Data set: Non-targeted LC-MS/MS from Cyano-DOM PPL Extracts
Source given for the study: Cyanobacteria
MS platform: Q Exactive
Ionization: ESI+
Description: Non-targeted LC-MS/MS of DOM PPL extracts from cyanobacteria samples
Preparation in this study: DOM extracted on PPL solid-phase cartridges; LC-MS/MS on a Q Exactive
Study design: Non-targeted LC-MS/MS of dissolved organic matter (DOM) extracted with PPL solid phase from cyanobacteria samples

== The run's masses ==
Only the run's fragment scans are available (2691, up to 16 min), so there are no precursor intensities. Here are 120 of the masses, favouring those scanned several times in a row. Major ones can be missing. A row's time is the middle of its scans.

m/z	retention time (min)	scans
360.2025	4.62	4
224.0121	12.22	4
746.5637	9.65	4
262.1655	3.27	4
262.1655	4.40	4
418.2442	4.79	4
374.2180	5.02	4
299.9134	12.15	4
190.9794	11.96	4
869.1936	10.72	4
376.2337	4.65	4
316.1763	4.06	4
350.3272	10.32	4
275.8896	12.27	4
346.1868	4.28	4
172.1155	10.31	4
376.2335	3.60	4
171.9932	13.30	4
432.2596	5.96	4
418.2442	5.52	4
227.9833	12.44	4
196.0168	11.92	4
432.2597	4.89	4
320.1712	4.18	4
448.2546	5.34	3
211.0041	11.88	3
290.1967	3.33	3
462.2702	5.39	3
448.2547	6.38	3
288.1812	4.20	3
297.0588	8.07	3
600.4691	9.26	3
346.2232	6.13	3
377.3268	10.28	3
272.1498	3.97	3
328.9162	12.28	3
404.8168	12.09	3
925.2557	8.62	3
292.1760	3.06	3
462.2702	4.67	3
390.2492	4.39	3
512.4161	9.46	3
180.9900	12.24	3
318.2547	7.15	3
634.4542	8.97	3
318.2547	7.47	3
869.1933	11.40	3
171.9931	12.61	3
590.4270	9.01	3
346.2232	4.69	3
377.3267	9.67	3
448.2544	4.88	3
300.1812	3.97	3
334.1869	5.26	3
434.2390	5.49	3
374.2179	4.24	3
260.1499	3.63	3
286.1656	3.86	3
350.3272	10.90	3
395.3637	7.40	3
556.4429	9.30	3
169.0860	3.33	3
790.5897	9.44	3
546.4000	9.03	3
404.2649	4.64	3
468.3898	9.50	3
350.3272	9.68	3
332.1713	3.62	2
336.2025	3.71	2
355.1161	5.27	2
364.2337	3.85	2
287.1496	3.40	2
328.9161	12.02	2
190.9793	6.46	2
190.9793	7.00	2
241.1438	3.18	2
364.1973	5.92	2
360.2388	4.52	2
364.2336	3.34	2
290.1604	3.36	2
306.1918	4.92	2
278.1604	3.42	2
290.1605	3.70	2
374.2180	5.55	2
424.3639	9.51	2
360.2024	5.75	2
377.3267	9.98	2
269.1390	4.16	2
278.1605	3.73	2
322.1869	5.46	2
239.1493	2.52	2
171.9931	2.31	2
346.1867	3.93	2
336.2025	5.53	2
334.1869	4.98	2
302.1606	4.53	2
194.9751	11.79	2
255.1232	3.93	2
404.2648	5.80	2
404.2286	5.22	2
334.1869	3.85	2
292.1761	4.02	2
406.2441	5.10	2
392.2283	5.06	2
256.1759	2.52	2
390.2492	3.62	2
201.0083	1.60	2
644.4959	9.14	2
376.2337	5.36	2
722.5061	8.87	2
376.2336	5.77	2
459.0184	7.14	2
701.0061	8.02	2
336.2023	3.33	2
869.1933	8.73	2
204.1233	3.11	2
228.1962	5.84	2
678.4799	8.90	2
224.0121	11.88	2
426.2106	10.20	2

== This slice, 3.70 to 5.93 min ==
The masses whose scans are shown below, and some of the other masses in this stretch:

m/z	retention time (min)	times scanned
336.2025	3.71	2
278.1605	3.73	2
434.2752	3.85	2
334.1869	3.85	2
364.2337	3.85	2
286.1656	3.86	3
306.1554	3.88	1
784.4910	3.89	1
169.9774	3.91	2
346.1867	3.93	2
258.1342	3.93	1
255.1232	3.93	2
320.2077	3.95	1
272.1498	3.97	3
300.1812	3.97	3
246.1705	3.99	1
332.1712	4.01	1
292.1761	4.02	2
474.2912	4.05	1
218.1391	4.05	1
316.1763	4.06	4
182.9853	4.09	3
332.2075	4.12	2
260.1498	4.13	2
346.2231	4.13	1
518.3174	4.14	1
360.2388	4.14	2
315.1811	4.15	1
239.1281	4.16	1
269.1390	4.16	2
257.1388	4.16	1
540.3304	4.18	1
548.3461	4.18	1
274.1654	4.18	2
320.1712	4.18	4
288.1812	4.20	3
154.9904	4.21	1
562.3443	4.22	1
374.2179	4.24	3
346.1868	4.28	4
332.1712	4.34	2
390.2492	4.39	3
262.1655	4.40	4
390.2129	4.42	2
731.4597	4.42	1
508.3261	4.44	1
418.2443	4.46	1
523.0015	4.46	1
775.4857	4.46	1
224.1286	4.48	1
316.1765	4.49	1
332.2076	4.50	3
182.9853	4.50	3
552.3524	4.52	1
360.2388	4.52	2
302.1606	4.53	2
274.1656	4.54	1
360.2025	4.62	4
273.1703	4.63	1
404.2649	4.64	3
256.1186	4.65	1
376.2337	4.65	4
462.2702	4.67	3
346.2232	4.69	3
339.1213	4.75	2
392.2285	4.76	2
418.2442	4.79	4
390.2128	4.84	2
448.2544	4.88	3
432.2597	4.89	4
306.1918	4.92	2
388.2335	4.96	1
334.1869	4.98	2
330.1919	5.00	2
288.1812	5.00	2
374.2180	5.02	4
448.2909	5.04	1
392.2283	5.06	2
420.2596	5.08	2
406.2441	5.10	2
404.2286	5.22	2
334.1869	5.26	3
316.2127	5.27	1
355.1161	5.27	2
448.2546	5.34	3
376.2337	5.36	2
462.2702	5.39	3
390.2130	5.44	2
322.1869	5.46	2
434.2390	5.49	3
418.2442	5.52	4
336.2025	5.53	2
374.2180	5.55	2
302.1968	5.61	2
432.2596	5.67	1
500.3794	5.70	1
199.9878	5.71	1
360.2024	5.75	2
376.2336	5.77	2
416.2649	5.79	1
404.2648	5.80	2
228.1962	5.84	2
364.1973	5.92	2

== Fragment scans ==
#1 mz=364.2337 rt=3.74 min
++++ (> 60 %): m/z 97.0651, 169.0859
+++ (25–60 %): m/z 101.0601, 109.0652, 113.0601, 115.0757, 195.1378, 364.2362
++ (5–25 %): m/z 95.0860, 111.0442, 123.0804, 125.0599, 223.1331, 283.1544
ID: Ion C17H34NO7+, likely [M+NH4]+ of C17H30O7; structure open. (p = 0.87).
Peak formulas, by exact mass: 364.2362 C17H34NO7+ (precursor); 283.1544 C15H23O5+; 195.1378 C12H19O2+; 169.0859 C9H13O3+; 125.0599 C7H9O2+; 123.0804 C8H11O+; 115.0757 C6H11O2+; 113.0601 C6H9O2+; 111.0442 C6H7O2+; 109.0652 C7H9O+; 101.0601 C5H9O2+; 97.0651 C6H9O+; 95.0860 C7H11+

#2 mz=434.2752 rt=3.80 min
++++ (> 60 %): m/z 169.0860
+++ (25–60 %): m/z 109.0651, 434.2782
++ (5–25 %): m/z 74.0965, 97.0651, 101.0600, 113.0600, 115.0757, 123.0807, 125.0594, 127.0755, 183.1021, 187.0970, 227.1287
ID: Ion formula C21H40NO8+; adduct and structure open. (p = 0.97).
Peak formulas, by exact mass: 434.2782 C21H40NO8+ (precursor); 227.1287 C12H19O4+; 187.0970 C9H15O4+; 183.1021 C10H15O3+; 169.0860 C9H13O3+; 127.0755 C7H11O2+; 125.0594 C7H9O2+; 123.0807 C8H11O+; 115.0757 C6H11O2+; 113.0600 C6H9O2+; 109.0651 C7H9O+; 101.0600 C5H9O2+; 97.0651 C6H9O+

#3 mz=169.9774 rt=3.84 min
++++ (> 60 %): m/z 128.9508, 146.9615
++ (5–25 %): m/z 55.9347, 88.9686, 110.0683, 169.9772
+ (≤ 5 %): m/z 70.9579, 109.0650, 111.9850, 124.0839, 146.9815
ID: Likely inorganic or metal-containing ion. (p = 0.80)

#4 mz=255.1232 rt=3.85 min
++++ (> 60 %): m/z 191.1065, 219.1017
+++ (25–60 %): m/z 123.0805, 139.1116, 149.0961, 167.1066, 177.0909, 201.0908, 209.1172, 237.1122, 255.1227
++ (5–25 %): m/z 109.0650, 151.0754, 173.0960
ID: Ion formula C13H19O5+; adduct and structure open. (p = 1.00).
Peak formulas, by exact mass: 255.1227 C13H19O5+ (precursor); 237.1122 C13H17O4+ (loss of H2O); 219.1017 C13H15O3+ (loss of 2 H2O); 209.1172 C12H17O3+ (loss of CH2O2); 201.0908 C13H13O2+ (loss of 3 H2O); 191.1065 C12H15O2+ (loss of CH2O2 + H2O); 177.0909 C11H13O2+ (loss of C2H6O3); 173.0960 C12H13O+; 167.1066 C10H15O2+ (loss of C3H4O3); 151.0754 C9H11O2+ (loss of C4H8O3); 149.0961 C10H13O+ (loss of C3H6O4); 139.1116 C9H15O+ (loss of C4H4O4); 123.0805 C8H11O+ (loss of C5H8O4); 109.0650 C7H9O+ (loss of C6H10O4)

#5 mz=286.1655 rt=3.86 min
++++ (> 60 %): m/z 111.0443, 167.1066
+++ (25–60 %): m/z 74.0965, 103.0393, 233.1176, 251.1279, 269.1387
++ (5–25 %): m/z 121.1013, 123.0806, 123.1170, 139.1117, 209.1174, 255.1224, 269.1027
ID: Ion formula C14H24NO5+; adduct and structure open. (p = 1.00).
Peak formulas, by exact mass: 269.1387 C14H21O5+ (loss of NH3); 255.1224 C13H19O5+ (loss of CH5N); 251.1279 C14H19O4+ (loss of H2O + NH3); 233.1176 C14H17O3+ (loss of 2 H2O + NH3); 209.1174 C12H17O3+ (loss of C2H7NO2); 167.1066 C10H15O2+ (loss of C4H9NO3); 139.1117 C9H15O+ (loss of C5H9NO4); 123.1170 C9H15+ (loss of C5H9NO5); 123.0806 C8H11O+ (loss of C6H13NO4); 121.1013 C9H13+ (loss of C5H11NO5); 111.0443 C6H7O2+ (loss of C8H17NO3); 103.0393 C4H7O3+ (loss of C10H17NO2)

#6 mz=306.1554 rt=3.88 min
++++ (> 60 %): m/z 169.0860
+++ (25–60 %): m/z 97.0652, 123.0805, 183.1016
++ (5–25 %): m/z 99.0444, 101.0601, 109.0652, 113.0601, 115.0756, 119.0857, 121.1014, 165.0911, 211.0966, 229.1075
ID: Ion C13H24NO7+, likely [M+NH4]+ of C13H20O7; structure open. (p = 0.98).
Peak formulas, by exact mass: 229.1075 C11H17O5+ (loss of C2H7NO2); 211.0966 C11H15O4+; 183.1016 C10H15O3+ (loss of C3H9NO4); 169.0860 C9H13O3+ (loss of C4H11NO4); 165.0911 C10H13O2+; 123.0805 C8H11O+ (loss of C5H13NO6); 121.1014 C9H13+ (loss of C4H11NO7); 119.0857 C9H11+; 115.0756 C6H11O2+ (loss of C7H13NO5); 113.0601 C6H9O2+ (loss of C7H15NO5); 109.0652 C7H9O+ (loss of C6H15NO6); 101.0601 C5H9O2+; 99.0444 C5H7O2+; 97.0652 C6H9O+

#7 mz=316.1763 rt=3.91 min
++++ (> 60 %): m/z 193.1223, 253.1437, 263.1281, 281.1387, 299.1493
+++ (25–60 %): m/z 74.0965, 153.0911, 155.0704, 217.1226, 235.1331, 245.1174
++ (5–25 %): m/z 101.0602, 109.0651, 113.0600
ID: Ion formula C15H26NO6+; adduct and structure open. (p = 1.00).
Peak formulas, by exact mass: 299.1493 C15H23O6+ (loss of NH3); 281.1387 C15H21O5+ (loss of H2O + NH3); 263.1281 C15H19O4+ (loss of 2 H2O + NH3); 253.1437 C14H21O4+ (loss of CH5NO2); 245.1174 C15H17O3+; 235.1331 C14H19O3+; 217.1226 C14H17O2+; 193.1223 C12H17O2+ (loss of C3H9NO4); 155.0704 C8H11O3+ (loss of C7H15NO3); 153.0911 C9H13O2+ (loss of C6H13NO4); 113.0600 C6H9O2+; 109.0651 C7H9O+; 101.0602 C5H9O2+

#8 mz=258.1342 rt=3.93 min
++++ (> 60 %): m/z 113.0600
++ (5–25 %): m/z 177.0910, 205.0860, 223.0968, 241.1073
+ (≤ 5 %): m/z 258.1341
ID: Ion formula C12H20NO5+; adduct and structure open. (p = 1.00).
Peak formulas, by exact mass: 258.1341 C12H20NO5+ (precursor); 241.1073 C12H17O5+ (loss of NH3); 223.0968 C12H15O4+ (loss of H2O + NH3); 205.0860 C12H13O3+ (loss of 2 H2O + NH3); 177.0910 C11H13O2+; 113.0600 C6H9O2+ (loss of C6H11NO3)

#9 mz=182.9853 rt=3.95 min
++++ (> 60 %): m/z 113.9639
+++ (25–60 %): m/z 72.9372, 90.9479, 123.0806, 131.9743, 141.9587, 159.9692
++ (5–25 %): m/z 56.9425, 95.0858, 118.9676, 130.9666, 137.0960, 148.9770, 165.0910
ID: Likely inorganic or metal-containing ion. (p = 0.80)

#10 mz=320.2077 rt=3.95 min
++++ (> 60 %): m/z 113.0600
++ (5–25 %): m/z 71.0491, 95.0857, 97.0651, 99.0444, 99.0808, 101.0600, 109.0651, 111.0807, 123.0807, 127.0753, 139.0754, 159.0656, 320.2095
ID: Ion C15H30NO6+, likely [M+NH4]+ of C15H26O6; structure open. (p = 0.95).
Peak formulas, by exact mass: 320.2095 C15H30NO6+ (precursor); 159.0656 C7H11O4+ (loss of C8H19NO2); 139.0754 C8H11O2+; 127.0753 C7H11O2+ (loss of C8H19NO4); 123.0807 C8H11O+; 113.0600 C6H9O2+; 111.0807 C7H11O+; 109.0651 C7H9O+; 101.0600 C5H9O2+; 99.0808 C6H11O+; 99.0444 C5H7O2+; 97.0651 C6H9O+; 95.0857 C7H11+; 71.0491 C4H7O+
Ranked candidates for C15H26O6 [M+NH4]+: CC1(C)OCC(C2OC(C)(C)OC2C2COC(C)(C)O2)O1, p=21%; not listed, p=79%

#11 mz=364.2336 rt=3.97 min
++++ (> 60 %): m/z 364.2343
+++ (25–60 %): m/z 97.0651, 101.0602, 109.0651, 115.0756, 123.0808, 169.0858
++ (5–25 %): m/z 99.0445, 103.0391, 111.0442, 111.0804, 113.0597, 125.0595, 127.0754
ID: Ion formula C17H34NO7+; adduct and structure open. (p = 0.96).
Peak formulas, by exact mass: 364.2343 C17H34NO7+ (precursor); 169.0858 C9H13O3+; 127.0754 C7H11O2+; 125.0595 C7H9O2+; 123.0808 C8H11O+; 115.0756 C6H11O2+; 113.0597 C6H9O2+; 111.0804 C7H11O+; 111.0442 C6H7O2+; 109.0651 C7H9O+; 103.0391 C4H7O3+; 101.0602 C5H9O2+; 99.0445 C5H7O2+; 97.0651 C6H9O+

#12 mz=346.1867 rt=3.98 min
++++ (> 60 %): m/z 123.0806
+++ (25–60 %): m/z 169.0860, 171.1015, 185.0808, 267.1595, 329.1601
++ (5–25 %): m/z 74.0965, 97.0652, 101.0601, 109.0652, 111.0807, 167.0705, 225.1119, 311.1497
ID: Ion formula C16H28NO7+; adduct and structure open. (p = 0.99).
Peak formulas, by exact mass: 329.1601 C16H25O7+ (loss of NH3); 311.1497 C16H23O6+ (loss of H2O + NH3); 267.1595 C15H23O4+ (loss of CH5NO3); 225.1119 C12H17O4+ (loss of C4H11NO3); 185.0808 C9H13O4+ (loss of C7H15NO3); 171.1015 C9H15O3+ (loss of C7H13NO4); 169.0860 C9H13O3+ (loss of C7H15NO4); 167.0705 C9H11O3+ (loss of C7H17NO4); 123.0806 C8H11O+; 111.0807 C7H11O+; 109.0652 C7H9O+; 101.0601 C5H9O2+; 97.0652 C6H9O+

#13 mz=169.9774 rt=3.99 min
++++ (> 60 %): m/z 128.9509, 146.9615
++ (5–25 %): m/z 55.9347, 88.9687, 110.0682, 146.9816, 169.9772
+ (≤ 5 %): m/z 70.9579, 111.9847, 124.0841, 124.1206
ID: Likely inorganic or metal-containing ion. (p = 0.80)

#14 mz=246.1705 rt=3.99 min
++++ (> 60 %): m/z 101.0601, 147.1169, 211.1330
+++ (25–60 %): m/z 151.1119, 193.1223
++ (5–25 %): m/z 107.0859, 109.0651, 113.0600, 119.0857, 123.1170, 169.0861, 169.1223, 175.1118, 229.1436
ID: Ion formula C12H24NO4+; adduct and structure open. (p = 1.00).
Peak formulas, by exact mass: 229.1436 C12H21O4+ (loss of NH3); 211.1330 C12H19O3+ (loss of H2O + NH3); 193.1223 C12H17O2+ (loss of 2 H2O + NH3); 175.1118 C12H15O+; 169.1223 C10H17O2+ (loss of C2H7NO2); 169.0861 C9H13O3+; 151.1119 C10H15O+; 147.1169 C11H15+; 123.1170 C9H15+ (loss of C3H9NO4); 119.0857 C9H11+; 113.0600 C6H9O2+ (loss of C6H15NO2); 109.0651 C7H9O+; 107.0859 C8H11+; 101.0601 C5H9O2+ (loss of C7H15NO2)

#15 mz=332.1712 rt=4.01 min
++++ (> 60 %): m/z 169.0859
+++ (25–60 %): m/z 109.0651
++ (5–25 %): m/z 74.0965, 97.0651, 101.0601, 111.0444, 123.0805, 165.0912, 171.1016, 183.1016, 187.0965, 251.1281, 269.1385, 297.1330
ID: Ion formula C15H26NO7+; adduct and structure open. (p = 1.00).
Peak formulas, by exact mass: 297.1330 C15H21O6+ (loss of H2O + NH3); 269.1385 C14H21O5+ (loss of CH5NO2); 251.1281 C14H19O4+; 187.0965 C9H15O4+ (loss of C6H11NO3); 183.1016 C10H15O3+ (loss of C5H11NO4); 171.1016 C9H15O3+ (loss of C6H11NO4); 169.0859 C9H13O3+ (loss of C6H13NO4); 165.0912 C10H13O2+ (loss of C5H13NO5); 123.0805 C8H11O+; 111.0444 C6H7O2+; 109.0651 C7H9O+; 101.0601 C5H9O2+; 97.0651 C6H9O+

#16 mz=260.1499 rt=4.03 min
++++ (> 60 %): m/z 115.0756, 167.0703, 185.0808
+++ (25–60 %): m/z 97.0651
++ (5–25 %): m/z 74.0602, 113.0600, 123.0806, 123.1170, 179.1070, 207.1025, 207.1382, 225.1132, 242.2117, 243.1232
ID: Ion formula C12H22NO5+; adduct and structure open. (p = 0.99).
Peak formulas, by exact mass: 243.1232 C12H19O5+ (loss of NH3); 225.1132 C12H17O4+ (loss of H2O + NH3); 207.1025 C12H15O3+ (loss of 2 H2O + NH3); 185.0808 C9H13O4+ (loss of C3H9NO); 179.1070 C11H15O2+; 167.0703 C9H11O3+; 123.1170 C9H15+ (loss of C3H7NO5); 123.0806 C8H11O+ (loss of C4H11NO4); 115.0756 C6H11O2+ (loss of C6H11NO3); 113.0600 C6H9O2+ (loss of C6H13NO3); 97.0651 C6H9O+ (loss of C6H13NO4)

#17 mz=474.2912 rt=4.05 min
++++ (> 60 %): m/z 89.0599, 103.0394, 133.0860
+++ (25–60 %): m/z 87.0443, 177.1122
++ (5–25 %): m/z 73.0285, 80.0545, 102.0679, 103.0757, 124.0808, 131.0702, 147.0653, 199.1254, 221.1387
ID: Ion C20H44NO11+, likely [M+NH4]+ of C20H40O11; structure open. (p = 0.95).
Peak formulas, by exact mass: 221.1387 C10H21O5+; 177.1122 C8H17O4+; 147.0653 C6H11O4+; 131.0702 C6H11O3+; 103.0757 C5H11O2+; 103.0394 C4H7O3+; 89.0599 C4H9O2+; 87.0443 C4H7O2+; 73.0285 C3H5O2+
Ranked candidates for C20H40O11 [M+NH4]+: CCOC(=O)COCCOCCOCCOCCOCCOCCOCCOCCO (in silico), p=19%; not listed, p=81%

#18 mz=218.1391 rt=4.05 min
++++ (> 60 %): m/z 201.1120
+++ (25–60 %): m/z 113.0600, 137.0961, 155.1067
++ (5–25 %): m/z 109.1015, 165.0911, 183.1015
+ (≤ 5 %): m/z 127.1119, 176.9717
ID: Ion formula C10H20NO4+; adduct and structure open. (p = 1.00).
Peak formulas, by exact mass: 201.1120 C10H17O4+ (loss of NH3); 183.1015 C10H15O3+ (loss of H2O + NH3); 165.0911 C10H13O2+ (loss of 2 H2O + NH3); 155.1067 C9H15O2+ (loss of CH5NO2); 137.0961 C9H13O+; 113.0600 C6H9O2+ (loss of C4H11NO2); 109.1015 C8H13+ (loss of C2H7NO4)

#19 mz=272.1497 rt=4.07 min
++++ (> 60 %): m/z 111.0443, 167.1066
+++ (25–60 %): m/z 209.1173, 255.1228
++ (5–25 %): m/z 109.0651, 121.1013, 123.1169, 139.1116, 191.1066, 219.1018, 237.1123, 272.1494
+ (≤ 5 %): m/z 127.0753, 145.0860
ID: Ion C13H22NO5+, likely [M+NH4]+ of C13H18O5; structure open. (p = 0.98).
Peak formulas, by exact mass: 272.1494 C13H22NO5+ (precursor); 255.1228 C13H19O5+ (loss of NH3); 237.1123 C13H17O4+ (loss of H2O + NH3); 219.1018 C13H15O3+ (loss of 2 H2O + NH3); 209.1173 C12H17O3+ (loss of CH5NO2); 191.1066 C12H15O2+; 167.1066 C10H15O2+ (loss of C3H7NO3); 145.0860 C7H13O3+ (loss of C6H9NO2); 139.1116 C9H15O+ (loss of C4H7NO4); 127.0753 C7H11O2+ (loss of C6H11NO3); 123.1169 C9H15+ (loss of C4H7NO5); 121.1013 C9H13+ (loss of C4H9NO5); 111.0443 C6H7O2+ (loss of C7H15NO3); 109.0651 C7H9O+ (loss of C6H13NO4)

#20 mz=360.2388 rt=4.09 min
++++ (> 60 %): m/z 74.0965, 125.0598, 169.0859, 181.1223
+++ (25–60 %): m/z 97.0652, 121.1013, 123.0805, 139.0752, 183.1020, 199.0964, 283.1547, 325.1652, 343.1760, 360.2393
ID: Tentative composition C18H34NO6+. (p = 0.54).
Peak formulas, by exact mass: 360.2393 C18H34NO6+ (precursor); 283.1547 C15H23O5+; 199.0964 C10H15O4+ (loss of C8H19NO2); 183.1020 C10H15O3+ (loss of C8H19NO3); 181.1223 C11H17O2+ (loss of C7H17NO4); 169.0859 C9H13O3+ (loss of C9H21NO3); 139.0752 C8H11O2+; 125.0598 C7H9O2+; 123.0805 C8H11O+; 121.1013 C9H13+; 97.0652 C6H9O+

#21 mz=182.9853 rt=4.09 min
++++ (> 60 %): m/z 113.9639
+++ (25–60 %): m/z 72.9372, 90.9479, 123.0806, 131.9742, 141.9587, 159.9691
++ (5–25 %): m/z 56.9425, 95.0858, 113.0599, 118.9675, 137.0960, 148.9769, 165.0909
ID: Likely inorganic or metal-containing ion. (p = 0.80)

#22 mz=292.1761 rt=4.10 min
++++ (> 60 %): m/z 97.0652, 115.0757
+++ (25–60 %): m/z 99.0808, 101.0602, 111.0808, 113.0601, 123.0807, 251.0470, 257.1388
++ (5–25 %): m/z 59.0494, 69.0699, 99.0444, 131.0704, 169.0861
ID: Ion C13H26NO6+, likely [M+NH4]+ of C13H22O6; structure open. (p = 0.94).
Peak formulas, by exact mass: 257.1388 C13H21O5+ (loss of H2O + NH3); 131.0704 C6H11O3+ (loss of C7H15NO3); 123.0807 C8H11O+; 115.0757 C6H11O2+ (loss of C7H15NO4); 113.0601 C6H9O2+ (loss of C7H17NO4); 111.0808 C7H11O+ (loss of C6H15NO5); 101.0602 C5H9O2+ (loss of C8H17NO4); 99.0808 C6H11O+ (loss of C7H15NO5); 99.0444 C5H7O2+ (loss of C8H19NO4); 97.0652 C6H9O+ (loss of C7H17NO5); 69.0699 C5H9+; 59.0494 C3H7O+

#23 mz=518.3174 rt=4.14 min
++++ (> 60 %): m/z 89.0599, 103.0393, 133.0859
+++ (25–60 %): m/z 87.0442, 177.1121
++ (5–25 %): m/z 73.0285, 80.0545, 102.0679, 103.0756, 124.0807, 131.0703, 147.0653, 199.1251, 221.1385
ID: Ion C22H48NO12+, likely [M+NH4]+ of C22H44O12; structure open. (p = 0.91).
Peak formulas, by exact mass: 221.1385 C10H21O5+; 177.1121 C8H17O4+; 147.0653 C6H11O4+; 131.0703 C6H11O3+; 103.0756 C5H11O2+; 103.0393 C4H7O3+; 89.0599 C4H9O2+; 87.0442 C4H7O2+; 73.0285 C3H5O2+
Ranked candidates for C22H44O12 [M+NH4]+: CCOC(=O)COCCOCCOCCOCCOCCOCCOCCOCCOCCO (in silico), p=20%; COC(=O)CCOCCOCCOCCOCCOCCOCCOCCOCCOCCO, p=3%; not listed, p=77%

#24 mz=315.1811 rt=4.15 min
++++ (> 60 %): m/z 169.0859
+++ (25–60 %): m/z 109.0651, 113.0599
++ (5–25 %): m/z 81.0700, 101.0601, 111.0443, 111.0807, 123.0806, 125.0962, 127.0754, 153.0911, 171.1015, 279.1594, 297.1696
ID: Ion formula C16H27O6+; adduct and structure open. (p = 0.91).
Peak formulas, by exact mass: 297.1696 C16H25O5+ (loss of H2O); 279.1594 C16H23O4+ (loss of 2 H2O); 171.1015 C9H15O3+ (loss of C7H12O3); 169.0859 C9H13O3+ (loss of C7H14O3); 153.0911 C9H13O2+ (loss of C7H14O4); 127.0754 C7H11O2+ (loss of C9H16O4); 125.0962 C8H13O+ (loss of C8H14O5); 123.0806 C8H11O+ (loss of C8H16O5); 113.0599 C6H9O2+; 111.0807 C7H11O+; 111.0443 C6H7O2+; 109.0651 C7H9O+; 101.0601 C5H9O2+; 81.0700 C6H9+

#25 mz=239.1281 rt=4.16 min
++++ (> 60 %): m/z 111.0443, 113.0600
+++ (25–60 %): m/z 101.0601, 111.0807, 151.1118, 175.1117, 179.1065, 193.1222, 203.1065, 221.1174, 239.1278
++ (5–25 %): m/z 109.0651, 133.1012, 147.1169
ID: Ion formula C13H19O4+; adduct and structure open. (p = 1.00).
Peak formulas, by exact mass: 239.1278 C13H19O4+ (precursor); 221.1174 C13H17O3+ (loss of H2O); 203.1065 C13H15O2+ (loss of 2 H2O); 193.1222 C12H17O2+ (loss of CH2O2); 179.1065 C11H15O2+ (loss of C2H4O2); 175.1117 C12H15O+ (loss of CH2O2 + H2O); 151.1118 C10H15O+ (loss of C3H4O3); 147.1169 C11H15+ (loss of C2H4O4); 113.0600 C6H9O2+ (loss of C7H10O2); 111.0807 C7H11O+ (loss of C6H8O3); 111.0443 C6H7O2+ (loss of C7H12O2); 109.0651 C7H9O+ (loss of C6H10O3); 101.0601 C5H9O2+ (loss of C8H10O2)

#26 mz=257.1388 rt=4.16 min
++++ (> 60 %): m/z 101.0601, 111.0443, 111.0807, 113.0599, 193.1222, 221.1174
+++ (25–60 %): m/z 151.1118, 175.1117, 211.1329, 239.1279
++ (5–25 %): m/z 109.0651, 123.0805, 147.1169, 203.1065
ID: Ion formula C13H21O5+; adduct and structure open. (p = 0.99).
Peak formulas, by exact mass: 239.1279 C13H19O4+ (loss of H2O); 221.1174 C13H17O3+ (loss of 2 H2O); 211.1329 C12H19O3+ (loss of CH2O2); 203.1065 C13H15O2+ (loss of 3 H2O); 193.1222 C12H17O2+ (loss of CH2O2 + H2O); 175.1117 C12H15O+; 151.1118 C10H15O+ (loss of C3H6O4); 147.1169 C11H15+ (loss of C2H6O5); 123.0805 C8H11O+ (loss of C5H10O4); 113.0599 C6H9O2+ (loss of C7H12O3); 111.0807 C7H11O+ (loss of C6H10O4); 111.0443 C6H7O2+ (loss of C7H14O3); 109.0651 C7H9O+ (loss of C6H12O4); 101.0601 C5H9O2+ (loss of C8H12O3)

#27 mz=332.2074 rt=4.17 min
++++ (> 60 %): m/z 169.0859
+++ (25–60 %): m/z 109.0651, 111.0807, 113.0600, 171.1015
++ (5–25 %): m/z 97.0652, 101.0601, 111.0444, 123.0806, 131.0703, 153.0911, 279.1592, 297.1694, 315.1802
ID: Ion formula C16H30NO6+; adduct and structure open. (p = 0.98).
Peak formulas, by exact mass: 315.1802 C16H27O6+ (loss of NH3); 297.1694 C16H25O5+ (loss of H2O + NH3); 279.1592 C16H23O4+ (loss of 2 H2O + NH3); 171.1015 C9H15O3+ (loss of C7H15NO3); 169.0859 C9H13O3+ (loss of C7H17NO3); 153.0911 C9H13O2+ (loss of C7H17NO4); 131.0703 C6H11O3+; 123.0806 C8H11O+; 113.0600 C6H9O2+; 111.0807 C7H11O+; 111.0444 C6H7O2+; 109.0651 C7H9O+; 101.0601 C5H9O2+; 97.0652 C6H9O+

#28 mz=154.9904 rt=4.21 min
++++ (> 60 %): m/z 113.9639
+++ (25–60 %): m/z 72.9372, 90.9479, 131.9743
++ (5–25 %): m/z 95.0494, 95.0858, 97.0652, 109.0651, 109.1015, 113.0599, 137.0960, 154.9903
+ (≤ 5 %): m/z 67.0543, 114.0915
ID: Reads as iron adduct ion (FeC4H7N2O+). (p = 0.96)

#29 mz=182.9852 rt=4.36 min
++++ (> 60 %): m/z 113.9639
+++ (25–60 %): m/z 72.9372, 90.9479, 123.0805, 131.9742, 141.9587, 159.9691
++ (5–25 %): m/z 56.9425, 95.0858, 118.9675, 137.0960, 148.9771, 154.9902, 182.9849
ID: Likely inorganic or metal-containing ion. (p = 0.80)

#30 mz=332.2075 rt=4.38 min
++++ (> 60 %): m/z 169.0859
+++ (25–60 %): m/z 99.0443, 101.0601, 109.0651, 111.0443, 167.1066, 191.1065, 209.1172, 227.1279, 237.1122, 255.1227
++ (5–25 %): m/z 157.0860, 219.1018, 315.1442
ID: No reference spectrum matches. Tentative formulas, best first: C16H30NO6+, score 0.43. By mass alone: 109.0651 C7H9O+, 101.0601 C5H9O2+, 99.0443 C5H7O2+.

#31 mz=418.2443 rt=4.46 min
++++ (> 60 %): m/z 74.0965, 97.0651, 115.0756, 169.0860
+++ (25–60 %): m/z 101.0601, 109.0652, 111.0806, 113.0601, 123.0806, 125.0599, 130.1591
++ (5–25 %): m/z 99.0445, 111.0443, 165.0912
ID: Tentative composition C20H36NO8+. (p = 0.80).
Peak formulas, by exact mass: 169.0860 C9H13O3+; 165.0912 C10H13O2+; 125.0599 C7H9O2+; 123.0806 C8H11O+; 115.0756 C6H11O2+; 113.0601 C6H9O2+; 111.0806 C7H11O+; 111.0443 C6H7O2+; 109.0652 C7H9O+; 101.0601 C5H9O2+; 99.0445 C5H7O2+; 97.0651 C6H9O+

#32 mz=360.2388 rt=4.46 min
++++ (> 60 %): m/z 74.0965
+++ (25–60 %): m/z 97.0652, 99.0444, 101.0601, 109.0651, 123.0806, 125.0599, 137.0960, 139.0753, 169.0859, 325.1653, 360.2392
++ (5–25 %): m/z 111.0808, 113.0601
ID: Tentative composition C18H34NO6+. (p = 0.54).
Peak formulas, by exact mass: 360.2392 C18H34NO6+ (precursor); 169.0859 C9H13O3+ (loss of C9H21NO3); 139.0753 C8H11O2+; 137.0960 C9H13O+; 125.0599 C7H9O2+; 123.0806 C8H11O+; 113.0601 C6H9O2+; 111.0808 C7H11O+; 109.0651 C7H9O+; 101.0601 C5H9O2+; 99.0444 C5H7O2+; 97.0652 C6H9O+

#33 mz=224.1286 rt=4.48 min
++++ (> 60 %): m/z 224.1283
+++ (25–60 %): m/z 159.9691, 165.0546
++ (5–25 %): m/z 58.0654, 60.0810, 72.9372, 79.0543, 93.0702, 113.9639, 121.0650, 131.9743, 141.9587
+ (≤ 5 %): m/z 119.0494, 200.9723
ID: Ion formula C12H18NO3+; adduct and structure open.

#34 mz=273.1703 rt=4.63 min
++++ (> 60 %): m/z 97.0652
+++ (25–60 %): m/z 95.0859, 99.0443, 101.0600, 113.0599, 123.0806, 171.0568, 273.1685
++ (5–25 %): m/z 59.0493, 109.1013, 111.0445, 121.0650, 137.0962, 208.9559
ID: Ion C14H25O5+, likely [M+H]+ of C14H24O5; structure open. (p = 0.87).
Peak formulas, by exact mass: 273.1685 C14H25O5+ (precursor); 137.0962 C9H13O+ (loss of C5H12O4); 123.0806 C8H11O+ (loss of C6H14O4); 121.0650 C8H9O+; 113.0599 C6H9O2+ (loss of C8H16O3); 111.0445 C6H7O2+ (loss of C8H18O3); 109.1013 C8H13+ (loss of C6H12O5); 101.0600 C5H9O2+ (loss of C9H16O3); 99.0443 C5H7O2+ (loss of C9H18O3); 97.0652 C6H9O+ (loss of C8H16O4); 95.0859 C7H11+ (loss of C7H14O5); 59.0493 C3H7O+

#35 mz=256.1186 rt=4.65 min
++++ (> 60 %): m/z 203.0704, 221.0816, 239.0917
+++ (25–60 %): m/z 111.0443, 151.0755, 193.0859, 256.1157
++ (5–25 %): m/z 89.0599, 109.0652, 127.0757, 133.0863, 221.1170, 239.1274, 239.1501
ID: Ion C12H18NO5+, likely [M+NH4]+ of C12H14O5; structure open. (p = 0.95).
Peak formulas, by exact mass: 256.1157 C12H18NO5+ (precursor); 239.0917 C12H15O5+ (loss of NH3); 221.0816 C12H13O4+ (loss of H2O + NH3); 203.0704 C12H11O3+ (loss of 2 H2O + NH3); 193.0859 C11H13O3+ (loss of CH5NO2); 151.0755 C9H11O2+ (loss of C3H7NO3); 127.0757 C7H11O2+ (loss of C5H7NO3); 111.0443 C6H7O2+ (loss of C6H11NO3); 109.0652 C7H9O+ (loss of C5H9NO4); 89.0599 C4H9O2+ (loss of C8H9NO3)

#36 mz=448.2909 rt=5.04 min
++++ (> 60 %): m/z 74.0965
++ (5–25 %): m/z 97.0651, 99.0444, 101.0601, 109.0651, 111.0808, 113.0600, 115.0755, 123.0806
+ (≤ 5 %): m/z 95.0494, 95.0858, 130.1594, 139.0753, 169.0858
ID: Ion formula C22H42NO8+; adduct and structure open. (p = 0.97).
Peak formulas, by exact mass: 169.0858 C9H13O3+; 123.0806 C8H11O+; 115.0755 C6H11O2+; 113.0600 C6H9O2+; 111.0808 C7H11O+; 109.0651 C7H9O+; 101.0601 C5H9O2+; 99.0444 C5H7O2+; 97.0651 C6H9O+

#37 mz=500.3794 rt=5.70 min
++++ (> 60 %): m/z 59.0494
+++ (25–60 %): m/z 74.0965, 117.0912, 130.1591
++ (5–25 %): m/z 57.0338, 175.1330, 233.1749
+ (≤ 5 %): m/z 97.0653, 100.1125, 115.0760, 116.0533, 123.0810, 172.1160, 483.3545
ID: Ion formula C24H54NO9+; adduct and structure open. (p = 0.99).
Peak formulas, by exact mass: 483.3545 C24H51O9+ (loss of NH3); 233.1749 C12H25O4+; 175.1330 C9H19O3+; 117.0912 C6H13O2+; 115.0760 C6H11O2+; 59.0494 C3H7O+; 57.0338 C3H5O+

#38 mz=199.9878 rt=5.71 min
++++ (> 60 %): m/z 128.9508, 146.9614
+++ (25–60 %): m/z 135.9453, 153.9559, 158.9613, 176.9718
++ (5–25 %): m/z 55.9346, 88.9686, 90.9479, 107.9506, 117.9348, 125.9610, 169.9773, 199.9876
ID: Likely inorganic or metal-containing ion. (p = 0.80)

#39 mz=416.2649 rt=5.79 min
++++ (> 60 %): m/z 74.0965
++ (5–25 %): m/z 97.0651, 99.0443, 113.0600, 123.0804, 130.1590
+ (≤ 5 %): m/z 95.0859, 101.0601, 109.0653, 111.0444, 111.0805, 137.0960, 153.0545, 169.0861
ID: Ion formula C21H38NO7+; adduct and structure open. (p = 0.91).
Peak formulas, by exact mass: 123.0804 C8H11O+; 113.0600 C6H9O2+; 111.0805 C7H11O+; 101.0601 C5H9O2+; 99.0443 C5H7O2+; 97.0651 C6H9O+

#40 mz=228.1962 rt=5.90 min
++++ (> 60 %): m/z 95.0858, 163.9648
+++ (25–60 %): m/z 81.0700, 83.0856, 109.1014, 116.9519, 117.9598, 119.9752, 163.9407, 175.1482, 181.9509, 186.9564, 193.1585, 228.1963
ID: Ion formula C13H26NO2+; adduct and structure open. Much of the strong signal is not assigned to this ion.

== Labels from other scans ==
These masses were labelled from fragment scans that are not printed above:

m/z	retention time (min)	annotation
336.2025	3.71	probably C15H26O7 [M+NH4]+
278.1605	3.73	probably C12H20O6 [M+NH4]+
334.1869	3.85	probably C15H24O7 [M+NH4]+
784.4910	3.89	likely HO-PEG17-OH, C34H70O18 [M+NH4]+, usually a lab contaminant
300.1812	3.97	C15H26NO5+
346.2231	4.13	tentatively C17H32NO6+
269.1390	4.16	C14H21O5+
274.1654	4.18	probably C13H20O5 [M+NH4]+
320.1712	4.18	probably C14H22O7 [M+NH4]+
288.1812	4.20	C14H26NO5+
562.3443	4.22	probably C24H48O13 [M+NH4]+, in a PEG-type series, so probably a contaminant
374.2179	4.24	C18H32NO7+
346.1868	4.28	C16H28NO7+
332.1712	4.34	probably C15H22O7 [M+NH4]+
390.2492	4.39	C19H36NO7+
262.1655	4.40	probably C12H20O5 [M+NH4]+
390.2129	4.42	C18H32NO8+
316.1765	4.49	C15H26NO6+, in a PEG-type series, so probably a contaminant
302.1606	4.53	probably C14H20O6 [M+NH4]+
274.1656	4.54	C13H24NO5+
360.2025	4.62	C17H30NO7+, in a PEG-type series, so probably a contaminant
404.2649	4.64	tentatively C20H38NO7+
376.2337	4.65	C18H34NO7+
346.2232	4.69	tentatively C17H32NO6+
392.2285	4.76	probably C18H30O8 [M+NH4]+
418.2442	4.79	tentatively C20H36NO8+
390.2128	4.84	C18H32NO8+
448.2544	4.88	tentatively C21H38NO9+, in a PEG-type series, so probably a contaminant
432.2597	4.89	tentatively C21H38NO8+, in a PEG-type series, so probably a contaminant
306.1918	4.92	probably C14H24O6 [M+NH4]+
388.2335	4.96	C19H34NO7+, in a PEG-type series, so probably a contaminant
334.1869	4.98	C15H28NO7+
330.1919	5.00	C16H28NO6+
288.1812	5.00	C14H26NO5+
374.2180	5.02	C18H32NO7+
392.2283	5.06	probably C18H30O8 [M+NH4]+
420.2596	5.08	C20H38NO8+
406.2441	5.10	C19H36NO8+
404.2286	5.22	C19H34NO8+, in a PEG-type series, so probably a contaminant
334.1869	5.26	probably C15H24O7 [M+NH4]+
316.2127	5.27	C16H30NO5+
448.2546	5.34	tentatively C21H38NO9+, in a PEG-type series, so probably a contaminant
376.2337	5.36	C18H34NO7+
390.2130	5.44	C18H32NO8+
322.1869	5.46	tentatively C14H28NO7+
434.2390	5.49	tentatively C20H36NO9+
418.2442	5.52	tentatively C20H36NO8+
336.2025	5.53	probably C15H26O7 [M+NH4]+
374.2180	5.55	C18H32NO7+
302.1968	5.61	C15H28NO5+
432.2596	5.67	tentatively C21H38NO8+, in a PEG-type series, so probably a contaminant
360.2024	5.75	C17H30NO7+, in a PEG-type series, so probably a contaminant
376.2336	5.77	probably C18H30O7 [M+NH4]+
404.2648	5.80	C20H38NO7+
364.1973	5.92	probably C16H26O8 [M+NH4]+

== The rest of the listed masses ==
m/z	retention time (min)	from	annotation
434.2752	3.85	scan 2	C21H40NO8+
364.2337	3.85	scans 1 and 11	probably C17H30O7 [M+NH4]+
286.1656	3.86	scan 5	C14H24NO5+
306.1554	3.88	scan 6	probably C13H20O7 [M+NH4]+
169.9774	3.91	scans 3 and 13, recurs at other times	probably an inorganic or metal-containing ion (perhaps background, or a peak's tail)
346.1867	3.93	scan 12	C16H28NO7+
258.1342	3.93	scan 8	C12H20NO5+
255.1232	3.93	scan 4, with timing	probably [M+H]+ of the molecule that gives 272.1498 (C13H18O5), in a PEG-type series, so probably a contaminant
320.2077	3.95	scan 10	probably C15H26O6 [M+NH4]+
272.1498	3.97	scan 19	probably C13H18O5 [M+NH4]+, in a PEG-type series, so probably a contaminant
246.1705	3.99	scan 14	C12H24NO4+
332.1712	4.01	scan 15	C15H26NO7+
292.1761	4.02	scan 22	probably C13H22O6 [M+NH4]+
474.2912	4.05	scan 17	probably C20H40O11 [M+NH4]+, in a PEG-type series, so probably a contaminant
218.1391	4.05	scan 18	C10H20NO4+
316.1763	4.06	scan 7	C15H26NO6+, in a PEG-type series, so probably a contaminant
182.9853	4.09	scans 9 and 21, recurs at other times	probably an inorganic or metal-containing ion (perhaps background, or a peak's tail)
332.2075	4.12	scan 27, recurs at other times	C16H30NO6+ (perhaps background, or a peak's tail)
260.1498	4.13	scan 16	C12H22NO5+
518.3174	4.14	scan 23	probably C22H44O12 [M+NH4]+, in a PEG-type series, so probably a contaminant
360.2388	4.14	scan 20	tentatively C18H34NO6+
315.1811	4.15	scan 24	C16H27O6+
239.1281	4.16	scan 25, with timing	probably [M+H-H2O]+ of the molecule that gives 274.1654 (C13H20O5)
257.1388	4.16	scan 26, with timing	probably [M+H]+ of the molecule that gives 274.1654 (C13H20O5)
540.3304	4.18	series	probably an ethoxylated polymer, one of a series with steps of C2H4O
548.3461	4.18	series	probably an ethoxylated polymer, one of a series with steps of C2H4O
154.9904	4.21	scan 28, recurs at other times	probably an iron adduct ion (perhaps background, or a peak's tail)
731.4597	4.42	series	probably an ethoxylated polymer, one of a series with steps of C2H4O
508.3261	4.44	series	probably an ethoxylated polymer, one of a series with steps of C2H4O
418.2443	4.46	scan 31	tentatively C20H36NO8+
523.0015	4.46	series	probably an ethoxylated polymer, one of a series with steps of C2H4O
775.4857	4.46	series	probably an ethoxylated polymer, one of a series with steps of C2H4O
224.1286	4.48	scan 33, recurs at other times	probably C12H18NO3+ (perhaps background, or a peak's tail)
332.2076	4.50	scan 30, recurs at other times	unknown (perhaps background, or a peak's tail)
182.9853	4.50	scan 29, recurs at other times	probably an inorganic or metal-containing ion (perhaps background, or a peak's tail)
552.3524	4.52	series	probably an ethoxylated polymer, one of a series with steps of C2H4O
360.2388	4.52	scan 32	tentatively C18H34NO6+
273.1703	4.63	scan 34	probably C14H24O5 [M+H]+
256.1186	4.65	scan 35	probably C12H14O5 [M+NH4]+
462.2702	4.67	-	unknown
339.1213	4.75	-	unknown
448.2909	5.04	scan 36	C22H42NO8+
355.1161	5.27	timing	probably [M+K]+ of the molecule that gives 334.1869 (C15H24O7)
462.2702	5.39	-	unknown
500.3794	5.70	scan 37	C24H54NO9+
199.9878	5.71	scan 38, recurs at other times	probably an inorganic or metal-containing ion (perhaps background, or a peak's tail)
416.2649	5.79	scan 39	C21H38NO7+
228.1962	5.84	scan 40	probably C13H26NO2+ (the spectrum may be mixed)

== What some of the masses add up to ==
- At 3.97 min, 2 masses probably come from one molecule, C13H18O5, in a PEG-type series, so probably a contaminant: 272.1498 [M+NH4]+ and 255.1232 [M+H]+.
- At 4.18 min, 3 masses probably come from one molecule, C13H20O5: 274.1654 [M+NH4]+, 257.1388 [M+H]+ and 239.1281 [M+H-H2O]+.
- At 5.26 min, 2 masses probably come from one molecule, C15H24O7: 334.1869 [M+NH4]+ and 355.1161 [M+K]+.